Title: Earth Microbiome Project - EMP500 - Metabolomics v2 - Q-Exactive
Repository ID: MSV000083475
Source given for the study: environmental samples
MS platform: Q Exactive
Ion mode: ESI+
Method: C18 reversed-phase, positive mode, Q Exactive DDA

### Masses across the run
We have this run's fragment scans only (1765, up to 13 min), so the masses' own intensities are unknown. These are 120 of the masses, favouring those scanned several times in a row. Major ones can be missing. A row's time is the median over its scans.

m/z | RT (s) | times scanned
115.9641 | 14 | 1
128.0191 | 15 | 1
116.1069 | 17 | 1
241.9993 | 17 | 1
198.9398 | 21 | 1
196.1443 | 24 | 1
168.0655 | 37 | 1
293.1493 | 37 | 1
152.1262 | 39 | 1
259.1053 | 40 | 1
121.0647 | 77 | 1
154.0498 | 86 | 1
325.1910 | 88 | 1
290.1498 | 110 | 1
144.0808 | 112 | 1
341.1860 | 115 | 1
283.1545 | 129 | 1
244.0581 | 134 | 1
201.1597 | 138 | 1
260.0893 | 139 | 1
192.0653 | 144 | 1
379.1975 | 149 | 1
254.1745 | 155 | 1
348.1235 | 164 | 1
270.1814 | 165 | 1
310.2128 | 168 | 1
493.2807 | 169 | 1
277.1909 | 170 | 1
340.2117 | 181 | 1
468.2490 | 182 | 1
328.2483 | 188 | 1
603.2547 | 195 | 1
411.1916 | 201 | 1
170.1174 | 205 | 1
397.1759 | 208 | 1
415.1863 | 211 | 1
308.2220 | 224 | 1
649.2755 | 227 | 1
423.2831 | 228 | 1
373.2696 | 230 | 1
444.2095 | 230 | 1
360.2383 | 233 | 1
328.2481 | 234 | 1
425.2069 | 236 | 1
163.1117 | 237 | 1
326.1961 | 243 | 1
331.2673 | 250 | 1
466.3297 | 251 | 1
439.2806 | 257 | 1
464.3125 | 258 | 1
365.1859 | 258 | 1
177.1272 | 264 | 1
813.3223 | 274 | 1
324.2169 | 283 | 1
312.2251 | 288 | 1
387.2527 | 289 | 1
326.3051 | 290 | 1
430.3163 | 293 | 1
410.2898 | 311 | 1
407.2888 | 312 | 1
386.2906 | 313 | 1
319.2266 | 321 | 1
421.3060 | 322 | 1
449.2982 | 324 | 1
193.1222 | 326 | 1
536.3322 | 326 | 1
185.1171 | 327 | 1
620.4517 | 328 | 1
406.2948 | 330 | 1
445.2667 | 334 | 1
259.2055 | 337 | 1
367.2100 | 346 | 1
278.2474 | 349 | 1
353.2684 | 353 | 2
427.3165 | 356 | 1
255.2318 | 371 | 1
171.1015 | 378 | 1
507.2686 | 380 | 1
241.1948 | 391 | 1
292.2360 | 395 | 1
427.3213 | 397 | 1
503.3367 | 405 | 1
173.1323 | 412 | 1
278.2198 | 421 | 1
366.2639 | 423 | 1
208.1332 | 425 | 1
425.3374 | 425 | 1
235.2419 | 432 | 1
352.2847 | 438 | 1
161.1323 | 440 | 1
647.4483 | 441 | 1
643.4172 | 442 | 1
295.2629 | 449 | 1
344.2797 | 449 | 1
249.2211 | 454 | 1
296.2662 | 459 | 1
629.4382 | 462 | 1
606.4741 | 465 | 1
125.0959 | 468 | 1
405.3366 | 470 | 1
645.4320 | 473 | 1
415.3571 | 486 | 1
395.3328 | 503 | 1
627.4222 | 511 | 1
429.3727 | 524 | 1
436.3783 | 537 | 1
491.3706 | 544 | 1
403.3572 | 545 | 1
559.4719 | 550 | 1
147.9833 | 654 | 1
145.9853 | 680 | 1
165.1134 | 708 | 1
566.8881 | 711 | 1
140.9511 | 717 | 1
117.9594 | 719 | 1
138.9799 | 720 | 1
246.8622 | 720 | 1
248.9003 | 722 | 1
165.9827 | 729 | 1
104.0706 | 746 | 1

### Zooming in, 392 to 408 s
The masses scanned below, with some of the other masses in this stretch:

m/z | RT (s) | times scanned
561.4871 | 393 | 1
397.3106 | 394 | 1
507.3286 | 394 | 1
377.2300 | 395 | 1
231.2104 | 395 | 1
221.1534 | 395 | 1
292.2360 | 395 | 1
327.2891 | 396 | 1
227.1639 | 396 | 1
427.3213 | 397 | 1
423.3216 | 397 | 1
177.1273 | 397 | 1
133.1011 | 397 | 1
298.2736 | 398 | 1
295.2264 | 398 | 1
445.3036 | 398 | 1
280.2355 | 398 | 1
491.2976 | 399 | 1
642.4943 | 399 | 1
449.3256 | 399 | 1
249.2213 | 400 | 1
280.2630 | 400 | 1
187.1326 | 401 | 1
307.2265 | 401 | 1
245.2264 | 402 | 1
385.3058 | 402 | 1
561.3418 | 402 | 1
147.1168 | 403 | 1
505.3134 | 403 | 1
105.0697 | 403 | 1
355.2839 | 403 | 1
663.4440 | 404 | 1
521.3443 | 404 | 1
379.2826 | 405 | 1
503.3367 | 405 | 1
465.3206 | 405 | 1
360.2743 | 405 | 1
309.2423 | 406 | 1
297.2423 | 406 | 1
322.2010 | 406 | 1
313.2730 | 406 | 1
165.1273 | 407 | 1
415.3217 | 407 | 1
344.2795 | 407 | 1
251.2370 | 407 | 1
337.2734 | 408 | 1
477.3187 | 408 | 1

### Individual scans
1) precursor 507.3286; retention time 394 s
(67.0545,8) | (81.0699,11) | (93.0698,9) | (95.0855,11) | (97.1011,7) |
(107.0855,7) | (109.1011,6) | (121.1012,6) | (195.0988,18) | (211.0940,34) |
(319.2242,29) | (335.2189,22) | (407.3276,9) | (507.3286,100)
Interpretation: Fragments with one fitting formula: 109.1011 C8H13+, 107.0855 C8H11+, 97.1011 C7H13+, 95.0855 C7H11+, 93.0698 C7H9+, 81.0699 C6H9+, 67.0545 C5H7+. Candidate ion formulas, none certain: C27H48NaO7+, score 0.19.

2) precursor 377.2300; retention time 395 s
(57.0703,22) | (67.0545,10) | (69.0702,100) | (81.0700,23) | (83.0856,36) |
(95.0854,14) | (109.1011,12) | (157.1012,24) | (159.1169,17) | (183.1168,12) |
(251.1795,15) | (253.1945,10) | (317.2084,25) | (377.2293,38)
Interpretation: Likely formula C20H34O5 ([M+Na]+, ion C20H34NaO5+).
Fragment ions: 377.2293 C20H34NaO5+ precursor | 317.2084 C18H30NaO3+ | 253.1945 C19H25+ | 251.1795 C19H23+ | 183.1168 C14H15+ | 159.1169 C12H15+ | 157.1012 C12H13+ | 109.1011 C8H13+ | 95.0854 C7H11+ | 83.0856 C6H11+ | 81.0700 C6H9+ | 69.0702 C5H9+ | 67.0545 C5H7+ | 57.0703 C4H9+

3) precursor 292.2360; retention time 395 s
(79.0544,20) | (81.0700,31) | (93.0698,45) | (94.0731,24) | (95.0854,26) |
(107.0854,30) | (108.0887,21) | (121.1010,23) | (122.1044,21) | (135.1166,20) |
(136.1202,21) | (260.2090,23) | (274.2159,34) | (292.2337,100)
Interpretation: Ion formula C19H31O2+; adduct and structure open. The selected precursor is its M+1 isotope peak.

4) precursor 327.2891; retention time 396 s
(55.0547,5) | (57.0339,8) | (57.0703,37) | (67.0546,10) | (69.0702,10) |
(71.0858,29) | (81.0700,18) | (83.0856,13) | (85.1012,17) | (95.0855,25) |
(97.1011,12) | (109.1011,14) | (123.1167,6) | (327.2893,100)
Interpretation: Tentatively the lipid MG 17:0 (C20H40O4, [M+H-H2O]+).
Fragment ions: 327.2893 C20H39O3+ precursor | 123.1167 C9H15+ | 109.1011 C8H13+ | 97.1011 C7H13+ | 95.0855 C7H11+ | 85.1012 C6H13+ | 83.0856 C6H11+ | 81.0700 C6H9+ | 71.0858 C5H11+ | 69.0702 C5H9+ | 67.0546 C5H7+ | 57.0703 C4H9+ | 57.0339 C3H5O+ | 55.0547 C4H7+

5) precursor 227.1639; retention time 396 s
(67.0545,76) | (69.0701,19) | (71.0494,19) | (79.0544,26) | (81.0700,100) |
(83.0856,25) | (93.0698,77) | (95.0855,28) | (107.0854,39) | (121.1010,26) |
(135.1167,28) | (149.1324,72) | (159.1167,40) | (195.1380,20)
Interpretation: Likely formula C13H22O3 ([M+H]+, ion C13H23O3+). Likely class: Fatty Acyls.
Fragment ions: 195.1380 C12H19O2+ | 159.1167 C12H15+ | 149.1324 C11H17+ | 107.0854 C8H11+ | 95.0855 C7H11+ | 93.0698 C7H9+ | 83.0856 C6H11+ | 81.0700 C6H9+ | 79.0544 C6H7+ | 71.0494 C4H7O+ | 69.0701 C5H9+ | 67.0545 C5H7+

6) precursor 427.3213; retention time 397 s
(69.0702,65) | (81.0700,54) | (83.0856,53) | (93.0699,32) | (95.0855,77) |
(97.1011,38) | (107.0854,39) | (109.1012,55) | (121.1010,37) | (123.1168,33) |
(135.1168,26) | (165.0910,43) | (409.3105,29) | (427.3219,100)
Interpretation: Formula only (level 4): C28H42O3, [M+H]+.
Fragment ions: 427.3219 C28H43O3+ precursor | 409.3105 C28H41O2+ | 165.0910 C10H13O2+ | 123.1168 C9H15+ | 109.1012 C8H13+ | 107.0854 C8H11+ | 97.1011 C7H13+ | 95.0855 C7H11+ | 93.0699 C7H9+ | 83.0856 C6H11+ | 81.0700 C6H9+ | 69.0702 C5H9+

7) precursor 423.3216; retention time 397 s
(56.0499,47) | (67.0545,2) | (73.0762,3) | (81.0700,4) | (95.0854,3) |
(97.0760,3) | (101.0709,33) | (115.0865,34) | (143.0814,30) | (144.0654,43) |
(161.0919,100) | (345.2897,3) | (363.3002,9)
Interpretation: Likely formula C24H42N2O4 ([M+H]+, ion C24H43N2O4+). Likely class: Carboxylic acids and derivatives.
Fragment ions: 363.3002 C22H39N2O2+ | 161.0919 C6H13N2O3+ | 144.0654 C6H10NO3+ | 143.0814 C6H11N2O2+ | 115.0865 C5H11N2O+ | 101.0709 C4H9N2O+ | 56.0499 C3H6N+

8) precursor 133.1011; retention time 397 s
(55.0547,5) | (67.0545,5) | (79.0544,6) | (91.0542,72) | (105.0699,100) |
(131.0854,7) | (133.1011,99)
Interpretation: Ion formula C10H13+; adduct and structure open.
Fragment ions: 105.0699 C8H9+ | 91.0542 C7H7+ | 79.0544 C6H7+ | 67.0545 C5H7+ | 55.0547 C4H7+

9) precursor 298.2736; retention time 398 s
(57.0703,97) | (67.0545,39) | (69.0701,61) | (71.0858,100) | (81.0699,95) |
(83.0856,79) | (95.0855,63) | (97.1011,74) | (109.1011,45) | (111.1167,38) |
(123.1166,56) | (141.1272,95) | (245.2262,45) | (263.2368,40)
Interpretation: Ion formula C18H36NO2+; adduct and structure open. Likely class: Fatty Acyls.
Fragment ions: 263.2368 C18H31O+ | 245.2262 C18H29+ | 141.1272 C9H17O+ | 123.1166 C9H15+ | 111.1167 C8H15+ | 109.1011 C8H13+ | 97.1011 C7H13+ | 95.0855 C7H11+ | 83.0856 C6H11+ | 81.0699 C6H9+ | 71.0858 C5H11+ | 69.0701 C5H9+ | 67.0545 C5H7+ | 57.0703 C4H9+

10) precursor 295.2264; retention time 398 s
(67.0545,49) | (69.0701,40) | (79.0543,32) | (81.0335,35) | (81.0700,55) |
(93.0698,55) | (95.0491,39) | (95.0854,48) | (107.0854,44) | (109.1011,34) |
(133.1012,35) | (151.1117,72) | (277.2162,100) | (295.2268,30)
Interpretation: Tentatively the lipid FA 18:3;O (C18H30O3, [M+H]+).
Fragment ions: 295.2268 C18H31O3+ precursor | 277.2162 C18H29O2+ | 151.1117 C10H15O+ | 109.1011 C8H13+ | 107.0854 C8H11+ | 95.0854 C7H11+ | 95.0491 C6H7O+ | 93.0698 C7H9+ | 81.0700 C6H9+ | 81.0335 C5H5O+ | 79.0543 C6H7+ | 69.0701 C5H9+ | 67.0545 C5H7+

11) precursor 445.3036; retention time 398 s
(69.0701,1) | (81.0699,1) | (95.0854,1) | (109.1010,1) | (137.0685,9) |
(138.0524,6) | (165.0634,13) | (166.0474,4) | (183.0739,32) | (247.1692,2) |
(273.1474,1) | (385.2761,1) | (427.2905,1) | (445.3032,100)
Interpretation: Appears at about the same time as scan 7, and the two masses fit one molecule, C24H42N2O4, as [M+H]+ there and [M+Na]+ here. So this ion is probably C24H42N2NaO4+.
Fragment ions: 445.3032 C24H42N2NaO4+ precursor | 247.1692 C16H23O2+ | 183.0739 C6H12N2NaO3+ | 166.0474 C6H9NNaO3+ | 165.0634 C6H10N2NaO2+ | 138.0524 C5H9NNaO2+ | 137.0685 C5H10N2NaO+

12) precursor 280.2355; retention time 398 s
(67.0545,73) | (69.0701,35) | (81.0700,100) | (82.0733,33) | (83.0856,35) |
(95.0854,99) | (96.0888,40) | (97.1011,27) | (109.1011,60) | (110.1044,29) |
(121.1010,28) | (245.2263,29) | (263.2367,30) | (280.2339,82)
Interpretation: Ion formula C18H31O2+; adduct and structure open. Likely class: Fatty Acyls. The selected precursor is its M+1 isotope peak.

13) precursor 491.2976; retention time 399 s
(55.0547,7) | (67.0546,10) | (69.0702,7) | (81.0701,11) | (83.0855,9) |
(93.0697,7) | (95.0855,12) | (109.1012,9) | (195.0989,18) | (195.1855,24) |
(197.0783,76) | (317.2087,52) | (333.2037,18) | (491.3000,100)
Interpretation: Ion formula probably C26H44NaO7+.
Fragment ions: 491.3000 C26H44NaO7+ precursor | 333.2037 C18H30NaO4+ | 317.2087 C18H30NaO3+ | 197.0783 C8H14NaO4+ | 195.0989 C9H16NaO3+ | 109.1012 C8H13+ | 95.0855 C7H11+ | 93.0697 C7H9+ | 83.0855 C6H11+ | 81.0701 C6H9+ | 69.0702 C5H9+ | 67.0546 C5H7+ | 55.0547 C4H7+

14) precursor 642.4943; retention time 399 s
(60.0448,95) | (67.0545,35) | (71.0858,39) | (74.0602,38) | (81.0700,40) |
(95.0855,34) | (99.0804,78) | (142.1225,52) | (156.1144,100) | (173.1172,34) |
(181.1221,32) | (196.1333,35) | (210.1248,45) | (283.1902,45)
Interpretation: Ion formula probably C36H68NO8+. This ion alone may not settle the call.
Fragment ions: 283.1902 C16H27O4+ | 210.1248 C12H18O3+• | 196.1333 C11H18NO2+ | 181.1221 C11H17O2+ | 173.1172 C9H17O3+ | 142.1225 C8H16NO+ | 99.0804 C6H11O+ | 95.0855 C7H11+ | 81.0700 C6H9+ | 74.0602 C3H8NO+ | 71.0858 C5H11+ | 67.0545 C5H7+ | 60.0448 C2H6NO+

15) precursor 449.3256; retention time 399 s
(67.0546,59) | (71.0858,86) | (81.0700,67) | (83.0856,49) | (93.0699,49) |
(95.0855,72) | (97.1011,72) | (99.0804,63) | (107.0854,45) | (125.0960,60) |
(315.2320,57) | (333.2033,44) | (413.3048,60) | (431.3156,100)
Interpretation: Ion formula C27H45O5+; adduct and structure open.
Fragment ions: 431.3156 C27H43O4+ | 413.3048 C27H41O3+ | 315.2320 C21H31O2+ | 125.0960 C8H13O+ | 107.0854 C8H11+ | 99.0804 C6H11O+ | 97.1011 C7H13+ | 95.0855 C7H11+ | 93.0699 C7H9+ | 83.0856 C6H11+ | 81.0700 C6H9+ | 71.0858 C5H11+ | 67.0546 C5H7+

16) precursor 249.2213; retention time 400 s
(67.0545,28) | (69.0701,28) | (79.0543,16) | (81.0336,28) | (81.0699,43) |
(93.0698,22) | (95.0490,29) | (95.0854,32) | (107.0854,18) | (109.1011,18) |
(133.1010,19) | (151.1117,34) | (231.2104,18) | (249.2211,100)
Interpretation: Ion formula C17H29O+; adduct and structure open.
Fragment ions: 249.2211 C17H29O+ precursor | 231.2104 C17H27+ | 151.1117 C10H15O+ | 109.1011 C8H13+ | 107.0854 C8H11+ | 95.0854 C7H11+ | 95.0490 C6H7O+ | 93.0698 C7H9+ | 81.0699 C6H9+ | 81.0336 C5H5O+ | 79.0543 C6H7+ | 69.0701 C5H9+ | 67.0545 C5H7+

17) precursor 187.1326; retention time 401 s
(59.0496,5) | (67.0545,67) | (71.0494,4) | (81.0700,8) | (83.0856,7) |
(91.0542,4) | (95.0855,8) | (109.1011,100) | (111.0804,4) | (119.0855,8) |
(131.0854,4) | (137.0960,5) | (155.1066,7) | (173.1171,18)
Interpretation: Likely formula C10H18O3 ([M+H]+, ion C10H19O3+).
Possible structures for C10H18O3 [M+H]+ (probability): Methyl 9-oxononanoate, COC(=O)CCCCCCCC=O 0.22 | other 0.78
Fragment ions: 173.1171 C9H17O3+ | 155.1066 C9H15O2+ | 137.0960 C9H13O+ | 119.0855 C9H11+ | 109.1011 C8H13+ | 95.0855 C7H11+ | 83.0856 C6H11+ | 81.0700 C6H9+ | 67.0545 C5H7+ | 59.0496 C3H7O+

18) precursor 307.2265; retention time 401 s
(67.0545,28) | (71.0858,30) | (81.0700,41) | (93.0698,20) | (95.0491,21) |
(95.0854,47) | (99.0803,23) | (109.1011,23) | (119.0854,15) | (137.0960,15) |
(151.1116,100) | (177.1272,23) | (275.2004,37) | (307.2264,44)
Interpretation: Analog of FA 18:3;O; mass difference +12.0000, +C. Ion C19H31O3+, neutral C19H30O3. The link is tentative.
Fragment ions: 307.2264 C19H31O3+ precursor | 177.1272 C12H17O+ | 151.1116 C10H15O+ | 137.0960 C9H13O+ | 119.0854 C9H11+ | 109.1011 C8H13+ | 99.0803 C6H11O+ | 95.0854 C7H11+ | 95.0491 C6H7O+ | 93.0698 C7H9+ | 81.0700 C6H9+ | 71.0858 C5H11+ | 67.0545 C5H7+

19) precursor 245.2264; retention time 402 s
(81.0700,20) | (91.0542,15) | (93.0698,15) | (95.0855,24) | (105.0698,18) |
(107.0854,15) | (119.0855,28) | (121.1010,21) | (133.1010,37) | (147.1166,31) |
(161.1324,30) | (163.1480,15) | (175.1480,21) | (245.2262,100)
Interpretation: Ion formula C18H29+; adduct and structure open.
Fragment ions: 245.2262 C18H29+ precursor | 175.1480 C13H19+ | 163.1480 C12H19+ | 161.1324 C12H17+ | 147.1166 C11H15+ | 119.0855 C9H11+ | 107.0854 C8H11+ | 105.0698 C8H9+ | 95.0855 C7H11+ | 93.0698 C7H9+ | 91.0542 C7H7+ | 81.0700 C6H9+

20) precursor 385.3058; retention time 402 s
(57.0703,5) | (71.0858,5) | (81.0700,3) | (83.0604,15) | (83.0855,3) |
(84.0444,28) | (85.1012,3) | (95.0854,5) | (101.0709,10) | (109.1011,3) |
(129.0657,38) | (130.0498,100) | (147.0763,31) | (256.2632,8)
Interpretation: Neutral formula C21H40N2O4 ([M+H]+); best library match Gln-C16:0, SMILES CCCCCCCCCCCCCCCC(=O)NC(CCC(N)=O)C(=O)O. Chain isomers are possible.
Fragment ions: 256.2632 C16H34NO+ | 147.0763 C5H11N2O3+ | 130.0498 C5H8NO3+ | 129.0657 C5H9N2O2+ | 109.1011 C8H13+ | 101.0709 C4H9N2O+ | 95.0854 C7H11+ | 85.1012 C6H13+ | 84.0444 C4H6NO+ | 83.0855 C6H11+ | 83.0604 C4H7N2+ | 81.0700 C6H9+

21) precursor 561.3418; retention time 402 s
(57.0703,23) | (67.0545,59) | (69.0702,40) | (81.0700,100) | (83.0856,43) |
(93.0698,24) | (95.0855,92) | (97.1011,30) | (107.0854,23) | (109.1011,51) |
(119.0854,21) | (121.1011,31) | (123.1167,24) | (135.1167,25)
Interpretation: Ion formula probably C30H50NaO8+. The call may need more than this one scan.
Fragment ions: 123.1167 C9H15+ | 119.0854 C9H11+ | 109.1011 C8H13+ | 107.0854 C8H11+ | 97.1011 C7H13+ | 95.0855 C7H11+ | 93.0698 C7H9+ | 83.0856 C6H11+ | 81.0700 C6H9+ | 69.0702 C5H9+ | 67.0545 C5H7+ | 57.0703 C4H9+

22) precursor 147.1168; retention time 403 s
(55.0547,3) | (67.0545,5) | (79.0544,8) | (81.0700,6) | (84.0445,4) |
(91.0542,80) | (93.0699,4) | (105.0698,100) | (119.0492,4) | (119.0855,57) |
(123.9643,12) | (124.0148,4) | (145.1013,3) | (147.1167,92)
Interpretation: Ion formula C11H15+; adduct and structure open.
Fragment ions: 147.1167 C11H15+ precursor | 119.0855 C9H11+ | 105.0698 C8H9+ | 91.0542 C7H7+ | 81.0700 C6H9+ | 79.0544 C6H7+ | 67.0545 C5H7+

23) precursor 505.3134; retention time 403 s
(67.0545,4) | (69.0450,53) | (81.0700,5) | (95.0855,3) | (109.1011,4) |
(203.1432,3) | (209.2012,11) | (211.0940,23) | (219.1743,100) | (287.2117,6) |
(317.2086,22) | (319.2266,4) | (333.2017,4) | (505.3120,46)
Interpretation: Likely formula C27H46O7 ([M+Na]+, ion C27H46NaO7+). A better scan would help confirm this.
Fragment ions: 505.3120 C27H46NaO7+ precursor | 319.2266 C20H31O3+ | 317.2086 C18H30NaO3+ | 219.1743 C15H23O+ | 211.0940 C9H16NaO4+ | 81.0700 C6H9+ | 67.0545 C5H7+

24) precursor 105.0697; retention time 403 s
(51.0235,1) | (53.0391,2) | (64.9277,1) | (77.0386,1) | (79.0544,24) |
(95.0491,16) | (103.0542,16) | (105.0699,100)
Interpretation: Ion formula C8H9+; adduct and structure open.

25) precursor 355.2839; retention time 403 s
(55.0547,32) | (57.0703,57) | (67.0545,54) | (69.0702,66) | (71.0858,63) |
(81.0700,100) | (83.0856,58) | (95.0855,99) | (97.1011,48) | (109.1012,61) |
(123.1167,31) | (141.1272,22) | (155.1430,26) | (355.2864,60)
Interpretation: C21H38O4, [M+H]+: MG 18:2 or an isomer (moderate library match). Double-bond position and branching are not determined. Belongs to monoacylglycerol.
Fragment ions: 355.2864 C21H39O4+ precursor | 123.1167 C9H15+ | 109.1012 C8H13+ | 97.1011 C7H13+ | 95.0855 C7H11+ | 83.0856 C6H11+ | 81.0700 C6H9+

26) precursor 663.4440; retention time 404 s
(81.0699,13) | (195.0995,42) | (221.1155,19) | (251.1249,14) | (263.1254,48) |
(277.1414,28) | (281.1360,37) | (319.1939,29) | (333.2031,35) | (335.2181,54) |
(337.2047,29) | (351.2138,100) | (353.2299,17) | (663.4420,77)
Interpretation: Likely formula C36H64O9 ([M+Na]+, ion C36H64NaO9+). A better scan would help confirm this.
Fragment ions: 663.4420 C36H64NaO9+ precursor | 353.2299 C18H34NaO5+ | 351.2138 C18H32NaO5+ | 335.2181 C18H32NaO4+ | 333.2031 C18H30NaO4+ | 281.1360 C13H22NaO5+ | 277.1414 C14H22NaO4+ | 263.1254 C13H20NaO4+ | 251.1249 C12H20NaO4+ | 221.1155 C11H18NaO3+ | 195.0995 C9H16NaO3+ | 81.0699 C6H9+

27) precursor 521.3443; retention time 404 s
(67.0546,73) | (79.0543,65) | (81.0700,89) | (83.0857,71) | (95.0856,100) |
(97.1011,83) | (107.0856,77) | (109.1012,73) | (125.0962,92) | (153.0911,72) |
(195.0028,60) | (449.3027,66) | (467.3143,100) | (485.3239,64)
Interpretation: Losses from the precursor: 2 H2O to 485.3239. Fragments with one fitting formula: 153.0911 C9H13O2+, 125.0962 C8H13O+, 109.1012 C8H13+, 107.0856 C8H11+, 97.1011 C7H13+, 95.0856 C7H11+, 83.0857 C6H11+, 81.0700 C6H9+, 79.0543 C6H7+, 67.0546 C5H7+. Candidate ion formulas, none certain: C28H50NaO7+, score 0.20.

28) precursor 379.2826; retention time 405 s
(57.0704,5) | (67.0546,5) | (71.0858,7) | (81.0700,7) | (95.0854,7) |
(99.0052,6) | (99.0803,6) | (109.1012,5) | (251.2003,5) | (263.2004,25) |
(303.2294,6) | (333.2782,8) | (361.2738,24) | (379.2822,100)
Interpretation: Losses from the precursor: CH2O2 to 333.2782. Fragments with one fitting formula: 109.1012 C8H13+, 99.0803 C6H11O+, 95.0854 C7H11+, 81.0700 C6H9+, 71.0858 C5H11+, 67.0546 C5H7+, 57.0704 C4H9+. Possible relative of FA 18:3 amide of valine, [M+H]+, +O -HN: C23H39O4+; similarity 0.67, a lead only.

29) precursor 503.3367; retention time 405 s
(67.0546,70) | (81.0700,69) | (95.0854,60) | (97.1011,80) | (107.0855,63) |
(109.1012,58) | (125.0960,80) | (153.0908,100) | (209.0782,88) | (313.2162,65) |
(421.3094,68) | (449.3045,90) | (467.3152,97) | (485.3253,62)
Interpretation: Ion formula C30H47O6+; adduct and structure open.
Fragment ions: 485.3253 C30H45O5+ | 467.3152 C30H43O4+ | 449.3045 C30H41O3+ | 421.3094 C29H41O2+ | 313.2162 C21H29O2+ | 153.0908 C9H13O2+ | 125.0960 C8H13O+ | 109.1012 C8H13+ | 107.0855 C8H11+ | 97.1011 C7H13+ | 95.0854 C7H11+ | 81.0700 C6H9+ | 67.0546 C5H7+

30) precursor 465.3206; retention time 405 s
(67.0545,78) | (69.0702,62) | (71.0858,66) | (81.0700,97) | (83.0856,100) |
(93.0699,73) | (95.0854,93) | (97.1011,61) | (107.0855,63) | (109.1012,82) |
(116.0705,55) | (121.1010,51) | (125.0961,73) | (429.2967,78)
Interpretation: Fragments with one fitting formula: 125.0961 C8H13O+, 116.0705 C5H10NO2+, 109.1012 C8H13+, 107.0855 C8H11+, 97.1011 C7H13+, 95.0854 C7H11+, 93.0699 C7H9+, 83.0856 C6H11+, 81.0700 C6H9+, 71.0858 C5H11+, 69.0702 C5H9+, 67.0545 C5H7+.

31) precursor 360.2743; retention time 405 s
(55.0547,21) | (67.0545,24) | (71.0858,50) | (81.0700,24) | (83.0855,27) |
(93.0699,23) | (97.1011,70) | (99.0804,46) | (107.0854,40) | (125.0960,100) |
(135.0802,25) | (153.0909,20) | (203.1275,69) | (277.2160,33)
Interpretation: Ion formula probably C19H38NO5+.
Fragment ions: 277.2160 C18H29O2+ | 203.1275 C10H19O4+ | 153.0909 C9H13O2+ | 135.0802 C9H11O+ | 125.0960 C8H13O+ | 107.0854 C8H11+ | 99.0804 C6H11O+ | 97.1011 C7H13+ | 93.0699 C7H9+ | 83.0855 C6H11+ | 81.0700 C6H9+ | 71.0858 C5H11+ | 67.0545 C5H7+ | 55.0547 C4H7+

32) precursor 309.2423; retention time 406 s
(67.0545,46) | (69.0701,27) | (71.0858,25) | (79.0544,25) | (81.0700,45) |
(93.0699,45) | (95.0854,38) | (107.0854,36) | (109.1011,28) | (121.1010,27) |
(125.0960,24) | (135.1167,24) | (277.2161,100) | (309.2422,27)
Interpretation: Ion formula C19H33O3+; adduct and structure open. Likely class: Fatty Acyls.
Fragment ions: 309.2422 C19H33O3+ precursor | 277.2161 C18H29O2+ | 125.0960 C8H13O+ | 109.1011 C8H13+ | 107.0854 C8H11+ | 95.0854 C7H11+ | 93.0699 C7H9+ | 81.0700 C6H9+ | 79.0544 C6H7+ | 71.0858 C5H11+ | 69.0701 C5H9+ | 67.0545 C5H7+

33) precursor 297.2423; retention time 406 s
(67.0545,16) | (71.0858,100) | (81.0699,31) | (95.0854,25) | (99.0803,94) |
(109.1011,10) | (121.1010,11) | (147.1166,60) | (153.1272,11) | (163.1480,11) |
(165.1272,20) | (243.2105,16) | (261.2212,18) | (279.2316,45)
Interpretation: Ion formula C18H33O3+; adduct and structure open.
Fragment ions: 279.2316 C18H31O2+ | 261.2212 C18H29O+ | 243.2105 C18H27+ | 165.1272 C11H17O+ | 163.1480 C12H19+ | 153.1272 C10H17O+ | 147.1166 C11H15+ | 109.1011 C8H13+ | 99.0803 C6H11O+ | 95.0854 C7H11+ | 81.0699 C6H9+ | 71.0858 C5H11+ | 67.0545 C5H7+

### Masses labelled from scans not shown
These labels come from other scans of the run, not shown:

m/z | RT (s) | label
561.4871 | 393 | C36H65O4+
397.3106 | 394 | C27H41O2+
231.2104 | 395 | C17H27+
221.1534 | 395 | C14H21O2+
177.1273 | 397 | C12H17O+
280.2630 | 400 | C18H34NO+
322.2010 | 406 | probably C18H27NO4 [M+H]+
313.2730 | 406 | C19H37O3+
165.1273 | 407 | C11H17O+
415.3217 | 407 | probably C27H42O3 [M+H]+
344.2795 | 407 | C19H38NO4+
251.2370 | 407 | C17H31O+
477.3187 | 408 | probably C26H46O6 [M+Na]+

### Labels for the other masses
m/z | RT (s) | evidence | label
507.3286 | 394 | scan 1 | not assigned
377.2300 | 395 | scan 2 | probably C20H34O5 [M+Na]+
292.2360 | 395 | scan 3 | perhaps an isotope peak of C19H31O2+
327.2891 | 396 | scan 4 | tentatively MG 17:0, C20H40O4 [M+H-H2O]+
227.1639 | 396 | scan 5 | probably C13H22O3 [M+H]+
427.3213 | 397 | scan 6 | probably C28H42O3 [M+H]+
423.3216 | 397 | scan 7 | probably C24H42N2O4 [M+H]+
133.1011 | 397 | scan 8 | C10H13+
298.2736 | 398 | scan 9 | C18H36NO2+
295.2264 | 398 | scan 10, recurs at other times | tentatively FA 18:3;O, C18H30O3 [M+H]+ (perhaps background, or a peak's tail)
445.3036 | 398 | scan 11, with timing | probably [M+Na]+ of the molecule that gives 423.3216 (C24H42N2O4)
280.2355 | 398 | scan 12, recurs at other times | perhaps an isotope peak of C18H31O2+ (perhaps background, or a peak's tail)
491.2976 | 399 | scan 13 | tentatively C26H44NaO7+
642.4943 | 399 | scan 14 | tentatively C36H68NO8+
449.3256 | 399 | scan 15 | C27H45O5+
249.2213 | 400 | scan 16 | C17H29O+
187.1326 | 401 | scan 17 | probably C10H18O3 [M+H]+
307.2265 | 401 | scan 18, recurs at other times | C19H31O3+ (perhaps background, or a peak's tail)
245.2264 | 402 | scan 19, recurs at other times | C18H29+ (perhaps background, or a peak's tail)
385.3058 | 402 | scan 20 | putatively Gln-C16:0 or an isomer, C21H40N2O4 [M+H]+
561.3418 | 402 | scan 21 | tentatively C30H50NaO8+
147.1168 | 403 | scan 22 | C11H15+
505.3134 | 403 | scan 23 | probably C27H46O7 [M+Na]+
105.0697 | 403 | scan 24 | probably C8H9+
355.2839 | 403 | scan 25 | tentatively MG 18:2 or an isomer, C21H38O4 [M+H]+
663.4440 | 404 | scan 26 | probably C36H64O9 [M+Na]+
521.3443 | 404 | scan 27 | not assigned
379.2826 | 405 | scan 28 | not assigned
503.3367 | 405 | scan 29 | C30H47O6+
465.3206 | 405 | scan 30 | not assigned
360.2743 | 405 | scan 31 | tentatively C19H38NO5+
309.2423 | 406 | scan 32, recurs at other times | C19H33O3+ (perhaps background, or a peak's tail)
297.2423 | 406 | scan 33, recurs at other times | C18H33O3+ (perhaps background, or a peak's tail)
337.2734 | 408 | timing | probably [M+H-H2O]+ of the molecule that gives 355.2839 (tentatively MG 18:2 or an isomer)

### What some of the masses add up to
- At 397 s, 2 masses probably come from one molecule, C24H42N2O4: 423.3216 [M+H]+ and 445.3036 [M+Na]+.
- At 403 s, 2 masses probably come from one molecule, tentatively MG 18:2 or an isomer (C21H38O4): 355.2839 [M+H]+ and 337.2734 [M+H-H2O]+.